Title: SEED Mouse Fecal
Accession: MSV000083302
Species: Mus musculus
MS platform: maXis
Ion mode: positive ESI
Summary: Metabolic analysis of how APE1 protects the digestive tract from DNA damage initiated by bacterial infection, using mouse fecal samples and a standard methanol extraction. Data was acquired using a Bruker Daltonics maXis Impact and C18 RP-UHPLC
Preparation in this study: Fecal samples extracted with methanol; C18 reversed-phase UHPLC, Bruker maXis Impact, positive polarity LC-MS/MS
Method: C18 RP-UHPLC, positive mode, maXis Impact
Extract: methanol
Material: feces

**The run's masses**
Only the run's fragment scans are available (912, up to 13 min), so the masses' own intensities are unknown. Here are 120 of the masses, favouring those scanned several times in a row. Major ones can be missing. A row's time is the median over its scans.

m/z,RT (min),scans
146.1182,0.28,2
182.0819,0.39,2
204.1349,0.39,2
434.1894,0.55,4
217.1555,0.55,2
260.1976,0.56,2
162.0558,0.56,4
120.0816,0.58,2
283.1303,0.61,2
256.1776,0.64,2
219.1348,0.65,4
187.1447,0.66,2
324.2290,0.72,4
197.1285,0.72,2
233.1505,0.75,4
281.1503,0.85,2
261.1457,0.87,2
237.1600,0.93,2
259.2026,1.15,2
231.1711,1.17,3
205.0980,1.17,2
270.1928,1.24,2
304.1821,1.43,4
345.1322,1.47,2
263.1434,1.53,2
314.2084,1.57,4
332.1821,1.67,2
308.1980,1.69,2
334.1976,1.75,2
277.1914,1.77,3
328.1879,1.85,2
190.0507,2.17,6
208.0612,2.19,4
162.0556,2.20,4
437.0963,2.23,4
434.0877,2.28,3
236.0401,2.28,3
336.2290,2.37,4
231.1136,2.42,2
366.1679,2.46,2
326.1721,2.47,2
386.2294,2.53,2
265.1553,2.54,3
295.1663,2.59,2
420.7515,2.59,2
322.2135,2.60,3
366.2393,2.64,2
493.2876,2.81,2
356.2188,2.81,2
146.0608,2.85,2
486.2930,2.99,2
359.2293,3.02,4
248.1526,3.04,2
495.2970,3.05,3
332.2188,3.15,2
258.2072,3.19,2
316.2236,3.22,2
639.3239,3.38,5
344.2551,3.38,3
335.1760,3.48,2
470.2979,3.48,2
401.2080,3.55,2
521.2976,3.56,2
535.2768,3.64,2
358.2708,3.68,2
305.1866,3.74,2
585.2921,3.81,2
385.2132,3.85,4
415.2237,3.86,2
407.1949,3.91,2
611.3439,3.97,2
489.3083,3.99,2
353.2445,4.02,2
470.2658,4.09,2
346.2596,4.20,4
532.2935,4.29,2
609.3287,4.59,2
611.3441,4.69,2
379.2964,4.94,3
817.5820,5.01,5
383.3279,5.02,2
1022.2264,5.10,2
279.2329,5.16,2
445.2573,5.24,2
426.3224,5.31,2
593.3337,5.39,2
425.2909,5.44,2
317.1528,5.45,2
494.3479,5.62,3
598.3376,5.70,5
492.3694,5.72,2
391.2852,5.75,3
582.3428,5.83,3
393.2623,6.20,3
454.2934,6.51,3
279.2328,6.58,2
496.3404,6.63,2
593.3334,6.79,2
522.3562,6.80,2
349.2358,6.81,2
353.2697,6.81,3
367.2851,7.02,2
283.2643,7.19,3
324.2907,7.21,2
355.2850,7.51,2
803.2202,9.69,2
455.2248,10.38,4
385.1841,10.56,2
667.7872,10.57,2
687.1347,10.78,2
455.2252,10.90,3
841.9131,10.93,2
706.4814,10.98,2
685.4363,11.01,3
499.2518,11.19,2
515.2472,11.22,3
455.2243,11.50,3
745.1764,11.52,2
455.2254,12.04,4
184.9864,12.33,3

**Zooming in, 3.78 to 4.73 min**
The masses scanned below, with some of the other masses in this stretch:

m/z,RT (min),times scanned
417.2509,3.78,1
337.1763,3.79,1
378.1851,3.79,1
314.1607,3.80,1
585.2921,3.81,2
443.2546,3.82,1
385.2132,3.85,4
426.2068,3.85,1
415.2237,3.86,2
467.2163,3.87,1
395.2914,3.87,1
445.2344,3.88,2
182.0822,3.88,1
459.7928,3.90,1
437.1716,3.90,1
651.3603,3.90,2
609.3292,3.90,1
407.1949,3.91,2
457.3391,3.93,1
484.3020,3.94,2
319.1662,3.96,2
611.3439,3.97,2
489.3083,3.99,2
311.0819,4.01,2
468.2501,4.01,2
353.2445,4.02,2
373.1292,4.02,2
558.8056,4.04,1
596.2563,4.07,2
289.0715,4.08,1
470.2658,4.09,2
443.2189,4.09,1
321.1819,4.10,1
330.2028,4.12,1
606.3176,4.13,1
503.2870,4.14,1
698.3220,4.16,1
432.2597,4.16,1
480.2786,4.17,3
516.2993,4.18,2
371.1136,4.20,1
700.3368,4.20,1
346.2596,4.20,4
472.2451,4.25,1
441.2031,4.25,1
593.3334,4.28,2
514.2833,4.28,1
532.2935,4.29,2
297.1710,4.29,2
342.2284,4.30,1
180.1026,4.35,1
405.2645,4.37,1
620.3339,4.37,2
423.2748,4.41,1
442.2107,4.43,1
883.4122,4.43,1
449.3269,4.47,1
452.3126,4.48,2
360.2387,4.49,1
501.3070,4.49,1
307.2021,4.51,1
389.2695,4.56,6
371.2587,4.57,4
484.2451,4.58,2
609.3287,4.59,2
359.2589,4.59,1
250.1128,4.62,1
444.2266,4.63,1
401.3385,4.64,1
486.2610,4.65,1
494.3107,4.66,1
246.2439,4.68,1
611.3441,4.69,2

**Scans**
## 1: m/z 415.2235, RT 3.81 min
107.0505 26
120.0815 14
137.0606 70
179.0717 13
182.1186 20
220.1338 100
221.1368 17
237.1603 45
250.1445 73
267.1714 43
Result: The ion is C23H31N2O5+. Class: Phenols. May be an in-source fragment.
Peak assignments: 267.1714 C14H23N2O3+; 250.1445 C14H20NO3+; 237.1603 C13H21N2O2+; 220.1338 C13H18NO2+; 182.1186 C10H16NO2+; 179.0717 C10H11O3+; 137.0606 C8H9O2+; 120.0815 C8H10N+; 107.0505 C7H7O+

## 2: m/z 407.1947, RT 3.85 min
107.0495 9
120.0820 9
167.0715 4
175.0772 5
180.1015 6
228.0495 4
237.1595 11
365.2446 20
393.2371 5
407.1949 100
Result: Likely formula C22H28N2O4 ([M+Na]+, ion C22H28N2NaO4+). Another ion of the same compound would help confirm this.
Peak assignments: 407.1949 C22H28N2NaO4+ (precursor); 237.1595 C11H22N2NaO2+; 175.0772 C11H11O2+; 167.0715 C9H11O3+; 120.0820 C8H10N+; 107.0495 C7H7O+

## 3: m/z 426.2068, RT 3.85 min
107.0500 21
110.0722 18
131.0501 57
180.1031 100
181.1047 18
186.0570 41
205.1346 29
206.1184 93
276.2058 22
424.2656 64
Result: Low-mass fragments fit 107.0500 C7H7O+.

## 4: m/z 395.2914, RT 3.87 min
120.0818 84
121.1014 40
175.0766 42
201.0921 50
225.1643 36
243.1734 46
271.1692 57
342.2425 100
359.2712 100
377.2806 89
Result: Likely formula C22H38N2O4 ([M+H]+, ion C22H39N2O4+).
Peak assignments: 377.2806 C22H37N2O3+ (H2O lost); 359.2712 C22H35N2O2+ (2 H2O lost); 201.0921 C13H13O2+; 175.0766 C11H11O2+; 121.1014 C9H13+; 120.0818 C8H10N+
Possible structures for C22H38N2O4 [M+H]+ (probability): CCCCCC(O)C=CC1C(O)CC(=O)C1CC=CCC(=O)NCCCCN (in silico), p=0.10; not listed, p=0.90

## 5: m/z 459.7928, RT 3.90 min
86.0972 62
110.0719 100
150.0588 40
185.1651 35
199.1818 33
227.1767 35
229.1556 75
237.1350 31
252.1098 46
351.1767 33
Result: Low-mass fragments fit 110.0719 C5H8N3+, 86.0972 C5H12N+. Possible markers: 110.0719 (histidine immonium), 86.0972 (leucine or isoleucine immonium).

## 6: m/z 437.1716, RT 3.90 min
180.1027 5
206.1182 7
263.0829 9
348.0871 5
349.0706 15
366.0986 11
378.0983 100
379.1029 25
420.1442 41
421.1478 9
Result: Ranked ion formulas (unconfirmed): C16H29N4O8S+, score 0.48; C22H26N2NaO6+, score 0.09. Precursor loses C3H9N to 378.0983.

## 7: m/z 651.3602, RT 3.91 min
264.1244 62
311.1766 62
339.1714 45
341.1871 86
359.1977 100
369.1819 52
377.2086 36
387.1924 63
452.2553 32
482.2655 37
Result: Likely formula C32H50N4O10 ([M+H]+, ion C32H51N4O10+). Class: Carboxylic acids and derivatives.
Peak assignments: 482.2655 C24H38N2O8+•; 452.2553 C23H36N2O7+•; 387.1924 C21H27N2O5+; 377.2086 C20H29N2O5+; 369.1819 C21H25N2O4+; 359.1977 C20H27N2O4+; 341.1871 C20H25N2O3+; 339.1714 C20H23N2O3+; 311.1766 C19H23N2O2+; 264.1244 C14H18NO4+
Possible structures for C32H50N4O10 [M+H]+ (probability): CC(C)CC(NC(=O)C(Cc1ccccc1)NCC(=O)C(O)C(O)C(O)CO)C(=O)NC(CC(C)C)C(=O)N1CCCC1C(=O)O (in silico), p=0.18; not listed, p=0.82

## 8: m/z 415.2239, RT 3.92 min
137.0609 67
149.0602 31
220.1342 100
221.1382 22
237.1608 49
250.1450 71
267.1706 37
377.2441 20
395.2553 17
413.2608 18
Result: Likely formula C23H30N2O5 ([M+H]+, ion C23H31N2O5+). Class: Phenols.
Peak assignments: 267.1706 C14H23N2O3+; 250.1450 C14H20NO3+; 237.1608 C13H21N2O2+; 220.1342 C13H18NO2+; 149.0602 C9H9O2+; 137.0609 C8H9O2+
Possible structures for C23H30N2O5 [M+H]+ (probability): COc1cc(CCC(=O)NCCCCNC(=O)CCc2ccc(O)cc2)ccc1O (in silico), p=0.20; not listed, p=0.80

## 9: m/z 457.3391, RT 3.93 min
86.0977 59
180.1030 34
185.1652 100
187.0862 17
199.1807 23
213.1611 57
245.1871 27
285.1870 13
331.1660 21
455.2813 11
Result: Tentative composition C23H45N4O5+.
Peak assignments: 245.1871 C12H25N2O3+; 213.1611 C11H21N2O2+; 199.1807 C11H23N2O+; 185.1652 C10H21N2O+; 180.1030 C10H14NO2+; 86.0977 C5H12N+

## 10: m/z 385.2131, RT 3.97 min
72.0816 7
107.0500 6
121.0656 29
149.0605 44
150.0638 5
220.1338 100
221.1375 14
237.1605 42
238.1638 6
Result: Appears at about the same time as scan 2, and together they fit one molecule, C22H28N2O4, as [M+Na]+ there and [M+H]+ here. So this ion is probably C22H29N2O4+.
Peak assignments: 237.1605 C13H21N2O2+; 220.1338 C13H18NO2+; 149.0605 C9H9O2+; 121.0656 C8H9O+; 107.0500 C7H7O+; 72.0816 C4H10N+

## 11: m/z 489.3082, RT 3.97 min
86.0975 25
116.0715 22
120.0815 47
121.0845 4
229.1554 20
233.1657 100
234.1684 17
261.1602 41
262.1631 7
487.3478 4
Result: Likely formula C26H40N4O5 ([M+H]+, ion C26H41N4O5+).
Peak assignments: 261.1602 C15H21N2O2+; 233.1657 C14H21N2O+; 229.1554 C11H21N2O3+; 120.0815 C8H10N+; 116.0715 C5H10NO2+; 86.0975 C5H12N+

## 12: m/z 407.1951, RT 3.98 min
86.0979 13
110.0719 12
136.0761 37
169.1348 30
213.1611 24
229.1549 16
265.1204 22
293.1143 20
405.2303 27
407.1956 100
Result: Likely formula C22H28N2O4 ([M+Na]+, ion C22H28N2NaO4+). Another ion of the same compound would help confirm this.
Peak assignments: 229.1549 C11H21N2O3+; 213.1611 C11H21N2O2+; 169.1348 C9H17N2O+; 136.0761 C8H10NO+

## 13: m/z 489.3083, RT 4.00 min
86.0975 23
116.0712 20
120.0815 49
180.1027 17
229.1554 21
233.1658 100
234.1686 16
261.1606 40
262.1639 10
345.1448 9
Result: Likely formula C26H40N4O5 ([M+H]+, ion C26H41N4O5+). Class: Polypeptides.
Peak assignments: 345.1448 C18H21N2O5+; 261.1606 C15H21N2O2+; 233.1658 C14H21N2O+; 229.1554 C11H21N2O3+; 180.1027 C10H14NO2+; 120.0815 C8H10N+; 116.0712 C5H10NO2+; 86.0975 C5H12N+

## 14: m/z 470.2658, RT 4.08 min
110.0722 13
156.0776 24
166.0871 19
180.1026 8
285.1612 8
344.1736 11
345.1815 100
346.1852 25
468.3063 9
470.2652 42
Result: Ranked ion formulas (unconfirmed): C26H36N3O5+, score 0.32. Low-mass fragments fit 156.0776 C6H10N3O2+.

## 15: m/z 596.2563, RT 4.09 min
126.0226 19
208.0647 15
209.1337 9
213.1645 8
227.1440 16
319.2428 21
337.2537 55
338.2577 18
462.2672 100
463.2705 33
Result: [M+H]+ of C26H45NO10S2; a weak lead is 3-Sulfocholyltaurine, CC(CCC(=O)NCCS(=O)(=O)O)C1CCC2C3C(O)CC4CC(OS(=O)(=O)O)CCC4(C)C3CC(O)C12C or something close to it. Class: Steroids and steroid derivatives.
Peak assignments: 337.2537 C24H33O+; 319.2428 C24H31+; 227.1440 C16H19O+; 213.1645 C16H21+; 209.1337 C16H17+; 208.0647 C7H14NO4S+; 126.0226 C2H8NO3S+
Possible structures for C26H45NO10S2 [M+H]+ (probability): 3-Sulfocholyltaurine, CC(CCC(=O)NCCS(=O)(=O)O)C1CCC2C3C(O)CC4CC(OS(=O)(=O)O)CCC4(C)C3CC(O)C12C, p=0.40; CC(CCC(=O)NCCS(=O)(=O)O)C1CCC2C3C(OS(=O)(=O)O)CC4CC(O)CCC4(C)C3CC(O)C12C, p=0.13; CC(CCC(=O)NCCS(=O)(=O)O)C1CCC2C3C(OS(=O)(=O)O)C(O)C4CC(O)CCC4(C)C3CCC12C, p=0.06; not listed, p=0.41

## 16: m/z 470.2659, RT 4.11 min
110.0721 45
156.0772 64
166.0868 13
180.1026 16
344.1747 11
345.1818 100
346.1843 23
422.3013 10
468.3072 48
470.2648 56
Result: Low-mass fragments fit 156.0772 C6H10N3O2+.

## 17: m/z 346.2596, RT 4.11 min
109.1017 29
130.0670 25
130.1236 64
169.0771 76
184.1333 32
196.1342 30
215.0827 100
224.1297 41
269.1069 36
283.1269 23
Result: Tentative composition C18H36NO5+.

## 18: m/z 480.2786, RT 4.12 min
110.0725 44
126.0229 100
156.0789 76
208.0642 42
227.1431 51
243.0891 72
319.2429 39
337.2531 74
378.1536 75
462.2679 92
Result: The ion is C26H42NO5S+. Class: Steroids and steroid derivatives.
Peak assignments: 462.2679 C26H40NO4S+ (H2O lost); 378.1536 C20H26O5S+•; 337.2531 C24H33O+; 319.2429 C24H31+; 243.0891 C14H13NO3+•; 227.1431 C16H19O+; 208.0642 C7H14NO4S+; 126.0229 C2H8NO3S+

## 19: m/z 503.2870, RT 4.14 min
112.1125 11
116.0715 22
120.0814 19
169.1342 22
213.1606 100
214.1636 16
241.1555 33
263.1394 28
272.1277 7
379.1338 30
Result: Likely formula C26H38N4O6 ([M+H]+, ion C26H39N4O6+).
Peak assignments: 263.1394 C14H19N2O3+; 241.1555 C12H21N2O3+; 213.1606 C11H21N2O2+; 169.1342 C9H17N2O+; 120.0814 C8H10N+; 116.0715 C5H10NO2+; 112.1125 C7H14N+

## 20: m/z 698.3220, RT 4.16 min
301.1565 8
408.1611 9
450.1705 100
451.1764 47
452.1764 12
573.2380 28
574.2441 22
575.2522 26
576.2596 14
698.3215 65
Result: Likely formula C35H47N5O8S ([M+H]+, ion C35H48N5O8S+).
Peak assignments: 698.3215 C35H48N5O8S+ (precursor); 576.2596 C33H38NO8+; 574.2441 C33H36NO8+; 573.2380 C28H37N4O7S+; 408.1611 C19H26N3O5S+
Possible structures for C35H47N5O8S [M+H]+ (probability): C=CC1=C(C)C(Cc2[nH]c(Cc3[nH]c(CC4NC(=O)C(CC)=C4C)c(C)c3CCC(=O)O)c(CCC(=O)NCCS(=O)(=O)O)c2C)NC1=O (in silico), p=0.15; not listed, p=0.85

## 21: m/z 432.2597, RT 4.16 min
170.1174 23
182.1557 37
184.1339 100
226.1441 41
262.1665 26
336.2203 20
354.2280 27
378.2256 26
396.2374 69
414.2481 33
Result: Unknown.

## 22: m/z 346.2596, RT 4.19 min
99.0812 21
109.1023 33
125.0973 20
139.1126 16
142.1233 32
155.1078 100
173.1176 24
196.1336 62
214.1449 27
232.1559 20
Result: Likely formula C18H35NO5 ([M+H]+, ion C18H36NO5+).
Peak assignments: 232.1559 C11H22NO4+; 214.1449 C11H20NO3+; 173.1176 C9H17O3+; 155.1078 C9H15O2+; 142.1233 C8H16NO+; 139.1126 C9H15O+; 125.0973 C8H13O+; 109.1023 C8H13+; 99.0812 C6H11O+

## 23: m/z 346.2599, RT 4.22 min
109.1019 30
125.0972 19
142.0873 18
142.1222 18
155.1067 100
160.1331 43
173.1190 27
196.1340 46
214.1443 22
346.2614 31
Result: Likely formula C18H35NO5 ([M+H]+, ion C18H36NO5+).
Peak assignments: 346.2614 C18H36NO5+ (precursor); 214.1443 C11H20NO3+; 173.1190 C9H17O3+; 160.1331 C8H18NO2+; 155.1067 C9H15O2+; 142.0873 C7H12NO2+; 125.0972 C8H13O+; 109.1019 C8H13+

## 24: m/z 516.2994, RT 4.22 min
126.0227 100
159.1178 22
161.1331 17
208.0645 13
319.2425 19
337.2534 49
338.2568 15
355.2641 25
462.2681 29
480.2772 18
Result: Likely formula C26H45NO7S ([M+H]+, ion C26H46NO7S+).
Peak assignments: 462.2681 C26H40NO4S+ (3 H2O lost); 355.2641 C24H35O2+; 337.2534 C24H33O+; 319.2425 C24H31+; 208.0645 C7H14NO4S+; 161.1331 C12H17+; 159.1178 C12H15+; 126.0227 C2H8NO3S+

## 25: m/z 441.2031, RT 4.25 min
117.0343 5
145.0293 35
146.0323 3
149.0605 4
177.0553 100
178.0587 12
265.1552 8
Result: [M+H]+, C24H28N2O6, COc1cc(C=CC(=O)NCCCCNC(=O)C=Cc2ccc(O)c(OC)c2)ccc1O, Diferuloyl putrescine [level 2].
Peak assignments: 265.1552 C14H21N2O3+ from *NCCCCNC(=O)C=Cc1ccc(O)c(OC)c1; 177.0553 C10H9O3+ feruloyl acylium; 149.0605 C9H9O2+ from *C=Cc1ccc(O)c(OC)c1; 145.0293 C9H5O2+; 117.0343 C8H5O+

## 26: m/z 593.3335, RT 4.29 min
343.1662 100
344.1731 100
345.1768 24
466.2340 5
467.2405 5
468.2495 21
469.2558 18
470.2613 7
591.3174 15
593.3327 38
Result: Likely formula C33H44N4O6 ([M+H]+, ion C33H45N4O6+). Class: Tetrapyrroles and derivatives.
Peak assignments: 593.3327 C33H45N4O6+ (precursor); 468.2495 C26H34N3O5+; 466.2340 C26H32N3O5+; 344.1731 C19H24N2O4+•; 343.1662 C19H23N2O4+
Possible structures for C33H44N4O6 [M+H]+ (probability): CCC1=C(C)C(=O)NC1CC1=NC(=Cc2[nH]c(CC3NC(=O)C(CC)C3C)c(C)c2CCC(=O)O)C(CCC(=O)O)=C1C (in silico), p=0.12; CCC=C(C)C(Cc1[nH]c(C=C2N=C(CC3NC(=O)C(C)=C3CC)C(C)=C2CCC(=O)O)c(CCC(=O)O)c1C)NC=O, p=0.04; not listed, p=0.84

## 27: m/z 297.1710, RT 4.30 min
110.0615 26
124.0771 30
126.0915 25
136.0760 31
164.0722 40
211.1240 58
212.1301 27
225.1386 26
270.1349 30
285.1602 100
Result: Tentative composition C16H25O5+. This scan alone may not settle the call. Some main peaks are unassigned, so the spectrum may be mixed.

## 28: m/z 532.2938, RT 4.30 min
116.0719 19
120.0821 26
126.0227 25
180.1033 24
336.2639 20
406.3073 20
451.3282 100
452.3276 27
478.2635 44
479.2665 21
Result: The ion is C26H46NO8S+. This scan alone may not settle the call.

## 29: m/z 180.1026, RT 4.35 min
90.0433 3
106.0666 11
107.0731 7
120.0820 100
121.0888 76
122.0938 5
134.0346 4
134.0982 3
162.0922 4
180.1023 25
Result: The ion is C10H14NO2+.
Peak assignments: 180.1023 C10H14NO2+ (precursor); 162.0922 C10H12NO+ (H2O lost); 121.0888 C8H11N+•; 120.0820 C8H10N+ (C2H4O2 lost); 106.0666 C7H8N+ (C3H6O2 lost)

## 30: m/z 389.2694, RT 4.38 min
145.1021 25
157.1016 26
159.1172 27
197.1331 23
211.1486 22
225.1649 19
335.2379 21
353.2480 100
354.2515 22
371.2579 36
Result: [M+H-2H2O]+, C24H40O6, CC(CCC(=O)O)C1CCC2C3C(O)C(O)C4CC(O)CCC4(C)C3CC(O)C12C, 3alpha,6beta,7beta,12alpha-Tetrahydroxy-5beta-cholan-24-oic Acid [level 2] Could also be 1beta-Hydroxycholic acid (CC(CCC(=O)O)C1CCC2C3C(O)CC4CC(O)CC(O)C4(C)C3CC(O)C12C). Belongs to Steroids and steroid derivatives.
Peak assignments: 353.2480 C24H33O2+ (2 H2O lost); 335.2379 C24H31O+ (3 H2O lost); 225.1649 C17H21+; 211.1486 C16H19+; 197.1331 C15H17+; 159.1172 C12H15+; 157.1016 C12H13+; 145.1021 C11H13+

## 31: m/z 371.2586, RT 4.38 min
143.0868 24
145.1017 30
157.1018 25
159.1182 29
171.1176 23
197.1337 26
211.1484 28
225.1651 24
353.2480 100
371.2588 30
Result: The ion is C24H35O3+. Class: Steroids and steroid derivatives.
Peak assignments: 371.2588 C24H35O3+ (precursor); 353.2480 C24H33O2+ (H2O lost); 225.1651 C17H21+; 211.1484 C16H19+; 197.1337 C15H17+; 171.1176 C13H15+; 159.1182 C12H15+; 157.1018 C12H13+; 145.1017 C11H13+; 143.0868 C11H11+

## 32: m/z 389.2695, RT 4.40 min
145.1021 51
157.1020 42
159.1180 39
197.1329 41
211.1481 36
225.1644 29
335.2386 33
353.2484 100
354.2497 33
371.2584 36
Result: The ion is C24H37O4+. Class: Steroids and steroid derivatives.
Peak assignments: 371.2584 C24H35O3+ (H2O lost); 353.2484 C24H33O2+ (2 H2O lost); 335.2386 C24H31O+ (3 H2O lost); 225.1644 C17H21+; 211.1481 C16H19+; 197.1329 C15H17+; 159.1180 C12H15+; 157.1020 C12H13+; 145.1021 C11H13+

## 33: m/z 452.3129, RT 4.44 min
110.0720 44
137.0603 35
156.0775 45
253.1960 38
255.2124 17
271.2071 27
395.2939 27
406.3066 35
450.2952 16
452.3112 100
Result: Ranked ion formulas (unconfirmed): C24H42N3O5+, score 0.84. If right, neutral C24H41N3O5, [M+H]+. If C24H42N3O5+: fragments: 406.3066 C23H40N3O3+, 395.2939 C22H39N2O4+, 271.2071 C19H27O+, 255.2124 C19H27+, 156.0775 C6H10N3O2+, 137.0603 C8H9O2+, 110.0720 C5H8N3+.

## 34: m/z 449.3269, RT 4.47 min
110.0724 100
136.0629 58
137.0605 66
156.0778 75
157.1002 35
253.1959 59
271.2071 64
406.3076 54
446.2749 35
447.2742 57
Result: Tentative composition C27H45O5+.

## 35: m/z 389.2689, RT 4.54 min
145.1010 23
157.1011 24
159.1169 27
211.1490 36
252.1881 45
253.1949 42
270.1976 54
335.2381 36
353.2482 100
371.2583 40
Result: Likely formula C24H40O6 ([M+H-2H2O]+, ion C24H37O4+).
Peak assignments: 371.2583 C24H35O3+ (H2O lost); 353.2482 C24H33O2+ (2 H2O lost); 335.2381 C24H31O+ (3 H2O lost); 252.1881 C19H24+•; 211.1490 C16H19+; 159.1169 C12H15+; 157.1011 C12H13+; 145.1010 C11H13+
Possible structures for C24H40O6 [M+H-2H2O]+ (probability): CC(CCC(=O)O)C1C(O)CC2C3C(O)C(O)C4CC(O)CCC4(C)C3CCC21C (in silico), p=0.19; not listed, p=0.81

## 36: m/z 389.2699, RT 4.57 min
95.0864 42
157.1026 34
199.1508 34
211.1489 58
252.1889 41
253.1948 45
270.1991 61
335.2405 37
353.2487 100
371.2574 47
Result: The ion is C24H37O4+. Class: Steroids and steroid derivatives.
Peak assignments: 353.2487 C24H33O2+ (2 H2O lost); 335.2405 C24H31O+ (3 H2O lost); 270.1991 C19H26O+•; 252.1889 C19H24+•; 211.1489 C16H19+; 157.1026 C12H13+; 95.0864 C7H11+

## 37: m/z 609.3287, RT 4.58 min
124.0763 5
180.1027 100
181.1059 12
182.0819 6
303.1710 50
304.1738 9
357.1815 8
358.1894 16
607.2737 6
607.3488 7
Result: Likely formula C33H44N4O7 ([M+H]+, ion C33H45N4O7+). Class: Tetrapyrroles and derivatives.
Peak assignments: 358.1894 C17H28NO7+; 357.1815 C20H25N2O4+; 303.1710 C17H23N2O3+; 182.0819 C9H12NO3+; 180.1027 C10H14NO2+; 124.0763 C7H10NO+

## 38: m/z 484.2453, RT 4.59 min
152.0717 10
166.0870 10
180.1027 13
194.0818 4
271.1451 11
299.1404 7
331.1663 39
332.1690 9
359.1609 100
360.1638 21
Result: The ion is C26H34N3O6+. Class: Tetrapyrroles and derivatives.
Peak assignments: 359.1609 C19H23N2O5+; 331.1663 C18H23N2O4+; 299.1404 C17H19N2O3+; 271.1451 C16H19N2O2+; 194.0818 C10H12NO3+; 180.1027 C10H14NO2+; 166.0870 C9H12NO2+; 152.0717 C8H10NO2+

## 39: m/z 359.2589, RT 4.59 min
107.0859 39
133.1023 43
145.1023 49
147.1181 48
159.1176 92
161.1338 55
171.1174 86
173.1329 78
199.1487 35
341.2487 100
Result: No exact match. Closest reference: 3a,4b,7a-trihydroxy-5b-cholanoic acid, CC(CCC(=O)O)C1CCC2C3C(O)CC4C(O)C(O)CCC4(C)C3CCC12C ([M+H-2H2O]+ 373.2737), shifted by -14.0157 (-CH2). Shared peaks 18, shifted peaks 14. Ion formula C23H35O3+. Treat the relationship as a lead only.
Peak assignments: 341.2487 C23H33O2+ (H2O lost); 199.1487 C15H19+; 173.1329 C13H17+; 171.1174 C13H15+; 161.1338 C12H17+; 159.1176 C12H15+; 147.1181 C11H15+; 145.1023 C11H13+; 133.1023 C10H13+; 107.0859 C8H11+

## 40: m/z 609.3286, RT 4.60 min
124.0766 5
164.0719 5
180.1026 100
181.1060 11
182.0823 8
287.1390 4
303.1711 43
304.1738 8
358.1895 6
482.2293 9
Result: Likely formula C33H44N4O7 ([M+H]+, ion C33H45N4O7+). Class: Tetrapyrroles and derivatives.
Peak assignments: 482.2293 C26H32N3O6+; 358.1895 C17H28NO7+; 303.1711 C17H23N2O3+; 287.1390 C16H19N2O3+; 182.0823 C9H12NO3+; 180.1026 C10H14NO2+; 164.0719 C9H10NO2+; 124.0766 C7H10NO+

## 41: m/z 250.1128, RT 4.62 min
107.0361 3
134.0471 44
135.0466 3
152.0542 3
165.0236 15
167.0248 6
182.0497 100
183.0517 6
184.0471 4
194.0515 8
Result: Likely formula C11H15N5S ([M+H]+, ion C11H16N5S+). Class: Imidazopyrimidines.
Peak assignments: 194.0515 C7H8N5S+ (C4H8 lost); 182.0497 C6H8N5S+ (C5H8 lost); 165.0236 C6H5N4S+ (C5H11N lost); 134.0471 C5H4N5+
Possible structures for C11H15N5S [M+H]+ (probability): N-(3-methylbut-2-enyl)-2-methylsulfanyl-7H-purin-6-amine, CSc1nc(NCC=C(C)C)c2[nH]cnc2n1, p=0.34; not listed, p=0.66

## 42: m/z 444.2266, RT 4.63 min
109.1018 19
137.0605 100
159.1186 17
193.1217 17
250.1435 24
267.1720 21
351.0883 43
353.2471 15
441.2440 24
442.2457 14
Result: Low-mass fragments fit 109.1018 C8H13+.

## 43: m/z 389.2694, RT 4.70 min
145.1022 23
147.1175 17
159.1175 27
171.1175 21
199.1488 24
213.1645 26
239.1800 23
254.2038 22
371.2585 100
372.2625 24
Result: [M+H-2H2O]+ of C24H40O6; a weak lead is CC(CCC(=O)OO)C1CCC2C3C(O)CC4CC(O)CCC4(C)C3CC(O)C12C or something close to it. Class: Steroids and steroid derivatives.
Peak assignments: 371.2585 C24H35O3+ (H2O lost); 254.2038 C19H26+•; 239.1800 C18H23+; 213.1645 C16H21+; 199.1488 C15H19+; 171.1175 C13H15+; 159.1175 C12H15+; 147.1175 C11H15+; 145.1022 C11H13+
Possible structures for C24H40O6 [M+H-2H2O]+ (probability): CC(CCC(=O)OO)C1CCC2C3C(O)CC4CC(O)CCC4(C)C3CC(O)C12C, p=0.18; alpha-Phocaecholic acid, CC(CC(O)C(=O)O)C1CCC2C3C(O)CC4CC(O)CCC4(C)C3CC(O)C12C, p=0.14; CC(CCC(=O)O)C1(O)CCC2C3C(O)CC4CC(O)CCC4(C)C3CC(O)C21C, p=0.05; not listed, p=0.63

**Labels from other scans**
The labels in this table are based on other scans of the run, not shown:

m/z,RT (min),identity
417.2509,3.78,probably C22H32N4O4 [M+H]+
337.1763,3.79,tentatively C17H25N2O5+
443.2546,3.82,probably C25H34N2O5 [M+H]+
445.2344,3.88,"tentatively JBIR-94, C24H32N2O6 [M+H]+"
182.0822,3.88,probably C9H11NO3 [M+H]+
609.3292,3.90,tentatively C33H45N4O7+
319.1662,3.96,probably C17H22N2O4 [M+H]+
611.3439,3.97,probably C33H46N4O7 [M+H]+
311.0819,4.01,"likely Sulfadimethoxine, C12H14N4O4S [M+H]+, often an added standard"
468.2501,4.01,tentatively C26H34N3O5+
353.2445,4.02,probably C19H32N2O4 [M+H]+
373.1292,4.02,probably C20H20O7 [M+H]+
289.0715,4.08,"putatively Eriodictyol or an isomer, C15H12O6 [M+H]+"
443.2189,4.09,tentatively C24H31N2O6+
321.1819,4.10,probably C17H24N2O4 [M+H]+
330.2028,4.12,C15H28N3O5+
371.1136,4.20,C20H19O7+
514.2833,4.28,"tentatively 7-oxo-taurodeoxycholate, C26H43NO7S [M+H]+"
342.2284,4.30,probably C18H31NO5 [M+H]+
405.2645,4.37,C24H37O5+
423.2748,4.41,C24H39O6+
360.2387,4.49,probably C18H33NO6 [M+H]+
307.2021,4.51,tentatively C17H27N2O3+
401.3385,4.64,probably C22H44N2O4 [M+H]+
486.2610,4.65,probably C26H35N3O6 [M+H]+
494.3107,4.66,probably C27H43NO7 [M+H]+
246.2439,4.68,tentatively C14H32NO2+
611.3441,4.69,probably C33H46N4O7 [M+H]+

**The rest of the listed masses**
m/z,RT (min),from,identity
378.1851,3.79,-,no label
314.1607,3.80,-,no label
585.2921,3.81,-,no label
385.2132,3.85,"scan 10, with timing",probably [M+H]+ of the molecule that gives 407.1949 (C22H28N2O4)
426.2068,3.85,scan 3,no label
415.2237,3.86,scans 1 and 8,probably C23H30N2O5 [M+H]+
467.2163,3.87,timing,probably [M+Na]+ of the molecule that gives 445.2344 (tentatively JBIR-94)
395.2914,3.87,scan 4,probably C22H38N2O4 [M+H]+
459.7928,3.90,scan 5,no label
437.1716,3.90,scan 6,no label
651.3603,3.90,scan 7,probably C32H50N4O10 [M+H]+
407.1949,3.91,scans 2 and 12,probably C22H28N2O4 [M+Na]+
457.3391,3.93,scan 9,tentatively C23H45N4O5+
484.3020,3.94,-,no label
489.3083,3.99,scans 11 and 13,probably C26H40N4O5 [M+H]+
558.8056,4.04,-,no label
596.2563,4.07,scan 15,"tentatively 3-Sulfocholyltaurine or an isomer, C26H45NO10S2 [M+H]+"
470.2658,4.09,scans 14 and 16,no label
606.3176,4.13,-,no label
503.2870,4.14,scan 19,probably C26H38N4O6 [M+H]+
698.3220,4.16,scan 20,probably C35H47N5O8S [M+H]+
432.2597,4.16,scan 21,no label
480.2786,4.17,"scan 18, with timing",probably [M+H-2H2O]+ of the molecule that gives 516.2993 (C26H45NO7S)
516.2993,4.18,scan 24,probably C26H45NO7S [M+H]+
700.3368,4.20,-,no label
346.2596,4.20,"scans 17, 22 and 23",probably C18H35NO5 [M+H]+
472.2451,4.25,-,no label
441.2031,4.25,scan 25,"putatively Diferuloyl putrescine, C24H28N2O6 [M+H]+"
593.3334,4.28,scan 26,probably C33H44N4O6 [M+H]+
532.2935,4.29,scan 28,probably C26H46NO8S+
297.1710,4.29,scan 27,tentatively C16H25O5+ (the spectrum may be mixed)
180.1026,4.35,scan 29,C10H14NO2+
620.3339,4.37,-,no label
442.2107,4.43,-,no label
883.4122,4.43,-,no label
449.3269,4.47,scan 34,tentatively C27H45O5+
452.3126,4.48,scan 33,no label
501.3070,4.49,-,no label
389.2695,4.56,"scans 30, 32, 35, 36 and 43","putatively 3alpha,6beta,7beta,12alpha-Tetrahydroxy-5beta-cholan-24-oic Acid or an isomer, C24H40O6 [M+H-2H2O]+"
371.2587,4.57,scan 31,C24H35O3+
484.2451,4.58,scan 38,C26H34N3O6+
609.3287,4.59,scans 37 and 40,probably C33H44N4O7 [M+H]+
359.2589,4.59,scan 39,C23H35O3+
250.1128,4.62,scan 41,probably C11H15N5S [M+H]+
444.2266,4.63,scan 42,no label

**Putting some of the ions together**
- At 3.88 min, 2 masses probably come from one molecule, tentatively JBIR-94 (C24H32N2O6): 445.2344 [M+H]+ and 467.2163 [M+Na]+.
- At 3.91 min, 2 masses probably come from one molecule, C22H28N2O4: 407.1949 [M+Na]+ and 385.2132 [M+H]+.
- At 4.18 min, 2 masses probably come from one molecule, C26H45NO7S: 516.2993 [M+H]+ and 480.2786 [M+H-2H2O]+.